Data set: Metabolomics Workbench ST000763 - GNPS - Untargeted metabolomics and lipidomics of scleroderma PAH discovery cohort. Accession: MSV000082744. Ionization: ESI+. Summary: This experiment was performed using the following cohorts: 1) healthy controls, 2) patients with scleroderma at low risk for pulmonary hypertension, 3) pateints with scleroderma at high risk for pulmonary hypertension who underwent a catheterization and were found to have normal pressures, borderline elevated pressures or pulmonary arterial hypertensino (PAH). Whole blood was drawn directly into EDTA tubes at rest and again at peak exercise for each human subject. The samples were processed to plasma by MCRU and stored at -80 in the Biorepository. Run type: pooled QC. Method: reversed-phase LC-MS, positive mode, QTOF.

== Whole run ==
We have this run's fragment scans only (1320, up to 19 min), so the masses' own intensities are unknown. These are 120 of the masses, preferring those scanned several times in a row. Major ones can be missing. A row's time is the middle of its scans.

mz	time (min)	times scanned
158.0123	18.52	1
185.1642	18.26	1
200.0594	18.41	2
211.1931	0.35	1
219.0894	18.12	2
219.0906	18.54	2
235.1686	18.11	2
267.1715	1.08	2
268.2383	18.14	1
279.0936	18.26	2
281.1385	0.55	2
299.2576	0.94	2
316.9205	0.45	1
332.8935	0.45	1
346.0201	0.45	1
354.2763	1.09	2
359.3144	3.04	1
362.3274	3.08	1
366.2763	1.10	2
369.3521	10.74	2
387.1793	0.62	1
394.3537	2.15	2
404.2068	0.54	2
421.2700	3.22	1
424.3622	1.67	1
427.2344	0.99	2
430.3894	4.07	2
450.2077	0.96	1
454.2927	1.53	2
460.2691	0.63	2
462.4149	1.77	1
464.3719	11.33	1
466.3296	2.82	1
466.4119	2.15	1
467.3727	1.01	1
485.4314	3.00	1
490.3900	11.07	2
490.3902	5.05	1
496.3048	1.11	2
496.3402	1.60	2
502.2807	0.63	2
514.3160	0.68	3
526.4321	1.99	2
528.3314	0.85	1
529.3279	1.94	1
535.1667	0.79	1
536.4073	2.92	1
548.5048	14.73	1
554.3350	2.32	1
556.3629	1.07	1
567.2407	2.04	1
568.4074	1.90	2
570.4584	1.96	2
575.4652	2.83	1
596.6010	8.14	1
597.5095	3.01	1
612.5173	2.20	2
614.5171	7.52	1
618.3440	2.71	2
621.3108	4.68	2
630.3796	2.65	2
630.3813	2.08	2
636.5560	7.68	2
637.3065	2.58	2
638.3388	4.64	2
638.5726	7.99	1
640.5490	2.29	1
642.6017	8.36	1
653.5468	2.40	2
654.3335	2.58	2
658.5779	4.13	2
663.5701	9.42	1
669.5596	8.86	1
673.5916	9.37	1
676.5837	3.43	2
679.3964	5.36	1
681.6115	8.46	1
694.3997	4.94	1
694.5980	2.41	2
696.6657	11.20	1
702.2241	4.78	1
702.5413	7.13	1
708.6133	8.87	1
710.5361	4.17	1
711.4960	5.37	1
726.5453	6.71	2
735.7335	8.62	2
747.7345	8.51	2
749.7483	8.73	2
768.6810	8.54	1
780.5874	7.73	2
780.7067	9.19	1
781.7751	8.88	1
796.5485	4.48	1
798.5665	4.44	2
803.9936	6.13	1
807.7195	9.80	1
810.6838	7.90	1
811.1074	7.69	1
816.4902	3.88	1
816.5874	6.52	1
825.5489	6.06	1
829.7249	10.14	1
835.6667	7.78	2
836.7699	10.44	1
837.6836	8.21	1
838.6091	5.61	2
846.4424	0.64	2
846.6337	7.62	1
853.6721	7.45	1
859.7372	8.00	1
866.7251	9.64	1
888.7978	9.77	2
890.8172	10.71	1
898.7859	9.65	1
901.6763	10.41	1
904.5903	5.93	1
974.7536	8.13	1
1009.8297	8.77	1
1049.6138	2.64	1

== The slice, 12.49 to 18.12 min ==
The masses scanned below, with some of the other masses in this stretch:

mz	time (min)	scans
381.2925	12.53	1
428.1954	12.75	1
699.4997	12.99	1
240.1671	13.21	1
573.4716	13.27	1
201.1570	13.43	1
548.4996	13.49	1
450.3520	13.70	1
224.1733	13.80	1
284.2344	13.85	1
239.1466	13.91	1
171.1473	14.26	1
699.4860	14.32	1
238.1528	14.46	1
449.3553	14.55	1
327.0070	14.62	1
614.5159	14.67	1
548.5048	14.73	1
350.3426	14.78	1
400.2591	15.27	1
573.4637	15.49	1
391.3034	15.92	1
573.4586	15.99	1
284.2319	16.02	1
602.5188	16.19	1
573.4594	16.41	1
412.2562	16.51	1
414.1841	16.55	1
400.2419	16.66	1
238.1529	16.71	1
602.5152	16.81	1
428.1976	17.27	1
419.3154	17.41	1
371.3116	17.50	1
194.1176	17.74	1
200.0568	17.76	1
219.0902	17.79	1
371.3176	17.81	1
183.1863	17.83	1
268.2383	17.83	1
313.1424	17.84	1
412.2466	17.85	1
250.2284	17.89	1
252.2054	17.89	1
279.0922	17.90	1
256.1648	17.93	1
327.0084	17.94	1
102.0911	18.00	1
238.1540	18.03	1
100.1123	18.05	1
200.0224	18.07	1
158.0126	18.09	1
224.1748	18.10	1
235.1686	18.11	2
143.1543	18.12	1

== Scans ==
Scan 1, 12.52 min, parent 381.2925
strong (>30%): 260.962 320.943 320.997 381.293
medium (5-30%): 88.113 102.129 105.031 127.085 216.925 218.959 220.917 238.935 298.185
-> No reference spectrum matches. No formula scored well. By mass alone: 102.129 C6H16N+, 88.113 C5H14N+.

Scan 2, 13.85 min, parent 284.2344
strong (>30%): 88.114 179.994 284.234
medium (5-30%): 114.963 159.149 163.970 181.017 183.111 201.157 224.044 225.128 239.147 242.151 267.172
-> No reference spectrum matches. No formula scored well.

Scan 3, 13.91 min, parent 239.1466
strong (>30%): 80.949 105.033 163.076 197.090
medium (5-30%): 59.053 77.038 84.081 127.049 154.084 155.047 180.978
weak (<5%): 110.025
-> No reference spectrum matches. No formula scored well. By mass alone: 84.081 C5H10N+, 77.038 C6H5+. Often a marker: 84.081 (lysine or pipecolate immonium); isomers are possible.

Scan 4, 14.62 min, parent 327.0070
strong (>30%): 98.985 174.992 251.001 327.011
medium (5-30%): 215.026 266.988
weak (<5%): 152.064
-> Ion formula probably C9H19Cl3O4P+.

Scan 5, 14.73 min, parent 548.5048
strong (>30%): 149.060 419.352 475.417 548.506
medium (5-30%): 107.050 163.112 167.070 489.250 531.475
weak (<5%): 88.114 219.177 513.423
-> [M+NH4]+ of C35H62O3; probably Irganox 1076, CCCCCCCCCCCCCCCCCCOC(=O)CCc1cc(C(C)(C)C)c(O)c(C(C)(C)C)c1 or a near isomer. Likely class: Fatty Acyls.
Peak formulas, by exact mass:
107.050 C7H7O+
149.060 C9H9O2+
163.112 C11H15O+
419.352 C27H47O3+
475.417 C31H55O3+
548.506 C35H66NO3+ precursor
Ranked candidates for C35H62O3 [M+NH4]+:
Irganox 1076, CCCCCCCCCCCCCCCCCCOC(=O)CCc1cc(C(C)(C)C)c(O)c(C(C)(C)C)c1 (0.45)
octadecyl 3-(2,3-ditert-butyl-4-hydroxyphenyl)propanoate, CCCCCCCCCCCCCCCCCCOC(=O)CCc1ccc(O)c(C(C)(C)C)c1C(C)(C)C (0.03)
something else (0.52)

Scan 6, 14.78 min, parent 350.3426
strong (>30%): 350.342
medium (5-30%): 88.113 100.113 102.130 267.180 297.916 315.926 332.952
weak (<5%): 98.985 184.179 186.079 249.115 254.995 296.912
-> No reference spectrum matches. No formula scored well. By mass alone: 100.113 C6H14N+.

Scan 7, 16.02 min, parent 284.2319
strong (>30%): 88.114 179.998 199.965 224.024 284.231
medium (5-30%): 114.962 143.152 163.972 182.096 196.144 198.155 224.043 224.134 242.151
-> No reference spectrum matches. No formula scored well.

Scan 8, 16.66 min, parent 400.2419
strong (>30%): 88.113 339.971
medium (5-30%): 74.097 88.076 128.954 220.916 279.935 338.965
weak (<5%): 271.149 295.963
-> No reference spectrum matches. No formula scored well. By mass alone: 88.113 C5H14N+, 88.076 C4H10NO+, 74.097 C4H12N+.

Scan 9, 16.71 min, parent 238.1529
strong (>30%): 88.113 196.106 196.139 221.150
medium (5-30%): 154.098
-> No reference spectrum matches. No formula scored well. Losses from the precursor: C3H6 to 196.106. By mass alone: 88.113 C5H14N+.

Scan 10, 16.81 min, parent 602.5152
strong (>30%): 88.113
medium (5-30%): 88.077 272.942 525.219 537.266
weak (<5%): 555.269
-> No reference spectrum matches. Tentative formulas, best first: C38H68NO4+ 0.13. By mass alone: 88.113 C5H14N+.

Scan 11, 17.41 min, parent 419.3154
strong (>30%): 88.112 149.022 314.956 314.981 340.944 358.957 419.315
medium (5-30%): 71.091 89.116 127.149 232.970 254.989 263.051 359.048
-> Ion formula C26H43O4+; adduct and structure open. This scan alone may not settle the call.

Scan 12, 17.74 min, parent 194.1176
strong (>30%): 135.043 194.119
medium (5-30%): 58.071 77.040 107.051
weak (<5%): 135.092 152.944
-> Ion formula C11H16NO2+; adduct and structure open. This scan alone may not settle the call.

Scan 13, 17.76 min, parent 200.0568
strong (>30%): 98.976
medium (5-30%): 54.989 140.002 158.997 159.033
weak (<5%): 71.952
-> Reads as calcium adduct ion (CaC5H15NO3Na+).

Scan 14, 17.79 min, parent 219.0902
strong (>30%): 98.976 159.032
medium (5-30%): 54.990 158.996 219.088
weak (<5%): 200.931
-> Likely metal adduct ion.

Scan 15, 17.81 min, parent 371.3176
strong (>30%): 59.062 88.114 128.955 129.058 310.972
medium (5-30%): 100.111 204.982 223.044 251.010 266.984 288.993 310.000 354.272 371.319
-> Ion formula C22H43O4+; adduct and structure open. This scan alone may not settle the call.

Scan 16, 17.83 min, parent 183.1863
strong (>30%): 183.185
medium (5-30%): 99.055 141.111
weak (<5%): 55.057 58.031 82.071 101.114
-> Ion formula probably C11H23N2+. This scan alone may not settle the call.

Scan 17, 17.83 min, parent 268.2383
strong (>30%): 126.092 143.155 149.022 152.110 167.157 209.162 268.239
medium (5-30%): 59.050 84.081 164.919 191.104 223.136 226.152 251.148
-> Ion formula probably C15H30N3O+. Another ion of the same compound would help confirm this.

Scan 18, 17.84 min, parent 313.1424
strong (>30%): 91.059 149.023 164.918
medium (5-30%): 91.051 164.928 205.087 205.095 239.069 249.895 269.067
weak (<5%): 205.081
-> Ion formula C19H21O4+; adduct and structure open. This scan alone may not settle the call.

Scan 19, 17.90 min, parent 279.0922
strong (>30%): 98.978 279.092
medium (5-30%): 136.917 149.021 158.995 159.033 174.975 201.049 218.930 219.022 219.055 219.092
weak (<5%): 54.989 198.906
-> Ion formula probably C18H16OP+. This scan alone may not settle the call. Some main peaks are unassigned, so the spectrum may be mixed.

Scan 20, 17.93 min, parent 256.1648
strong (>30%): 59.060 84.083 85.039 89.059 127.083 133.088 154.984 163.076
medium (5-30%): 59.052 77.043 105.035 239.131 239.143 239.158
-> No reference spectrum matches. No formula scored well. By mass alone: 89.059 C4H9O2+, 85.039 C3H5N2O+, 59.060 C2H7N2+. Often a marker: 89.059 (polyethylene glycol unit); isomers are possible.

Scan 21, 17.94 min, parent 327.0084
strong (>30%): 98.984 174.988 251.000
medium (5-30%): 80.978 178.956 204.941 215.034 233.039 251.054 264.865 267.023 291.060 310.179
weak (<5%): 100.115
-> Ion C9H19Cl3O4P+, likely [M+H]+ of C9H18Cl3O4P; structure open. Likely class: Organic phosphoric acids and derivatives. This scan alone may not settle the call.
Ranked candidates for C9H18Cl3O4P [M+H]+:
Tris(1-chloro-2-propyl)phosphate, CC(CCl)OP(=O)(OC(C)CCl)OC(C)CCl (0.26)
Tris(3-chloropropyl) phosphate, O=P(OCCCCl)(OCCCCl)OCCCCl (0.03)
something else (0.71)

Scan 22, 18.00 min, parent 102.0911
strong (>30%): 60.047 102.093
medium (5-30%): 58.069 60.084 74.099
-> Ion formula probably C5H12NO+.

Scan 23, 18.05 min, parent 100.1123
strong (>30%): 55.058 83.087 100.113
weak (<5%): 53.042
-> Ion formula C6H14N+; adduct and structure open.

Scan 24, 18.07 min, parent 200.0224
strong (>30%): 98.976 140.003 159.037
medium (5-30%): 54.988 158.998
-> Reads as calcium adduct ion (CaC6H10NO4+).

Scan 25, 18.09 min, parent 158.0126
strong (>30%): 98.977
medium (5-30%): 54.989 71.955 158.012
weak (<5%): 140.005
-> Likely inorganic or metal-containing ion.

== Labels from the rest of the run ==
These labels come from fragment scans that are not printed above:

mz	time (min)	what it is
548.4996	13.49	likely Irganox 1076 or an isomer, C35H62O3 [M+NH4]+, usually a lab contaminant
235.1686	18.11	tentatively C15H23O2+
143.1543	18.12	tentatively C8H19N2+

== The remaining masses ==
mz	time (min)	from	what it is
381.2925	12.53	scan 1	not assigned
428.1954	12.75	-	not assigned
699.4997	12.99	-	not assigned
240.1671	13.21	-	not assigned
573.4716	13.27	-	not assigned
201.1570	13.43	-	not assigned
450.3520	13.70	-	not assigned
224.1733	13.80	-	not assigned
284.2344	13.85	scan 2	not assigned
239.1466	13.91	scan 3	not assigned
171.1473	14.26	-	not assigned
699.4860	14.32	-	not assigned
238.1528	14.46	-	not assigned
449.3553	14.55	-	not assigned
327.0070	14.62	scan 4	tentatively C9H19Cl3O4P+
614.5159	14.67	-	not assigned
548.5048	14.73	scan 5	likely Irganox 1076 or an isomer, C35H62O3 [M+NH4]+, usually a lab contaminant
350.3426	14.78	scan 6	not assigned
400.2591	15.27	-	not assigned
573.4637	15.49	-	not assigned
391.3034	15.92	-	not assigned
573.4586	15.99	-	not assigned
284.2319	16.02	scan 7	not assigned
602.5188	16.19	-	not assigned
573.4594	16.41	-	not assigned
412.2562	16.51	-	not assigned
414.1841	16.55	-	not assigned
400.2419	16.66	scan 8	not assigned
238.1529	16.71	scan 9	not assigned
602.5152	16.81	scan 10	not assigned
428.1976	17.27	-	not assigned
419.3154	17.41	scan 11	probably C26H43O4+
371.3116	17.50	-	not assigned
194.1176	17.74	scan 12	probably C11H16NO2+
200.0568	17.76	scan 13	probably a calcium adduct ion
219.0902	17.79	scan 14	probably a metal adduct ion
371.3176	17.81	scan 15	probably C22H43O4+
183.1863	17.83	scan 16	tentatively C11H23N2+
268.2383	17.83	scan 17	tentatively C15H30N3O+
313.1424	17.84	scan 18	probably C19H21O4+
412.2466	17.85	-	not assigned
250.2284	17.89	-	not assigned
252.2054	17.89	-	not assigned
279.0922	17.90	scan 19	tentatively C18H16OP+ (the spectrum may be mixed)
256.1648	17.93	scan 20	not assigned
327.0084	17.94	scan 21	probably C9H18Cl3O4P [M+H]+
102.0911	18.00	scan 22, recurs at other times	tentatively C5H12NO+ (perhaps background, or a peak's tail)
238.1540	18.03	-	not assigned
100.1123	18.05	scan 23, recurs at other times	probably C6H14N+ (perhaps background, or a peak's tail)
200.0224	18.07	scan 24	probably a calcium adduct ion
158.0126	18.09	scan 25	probably an inorganic or metal-containing ion
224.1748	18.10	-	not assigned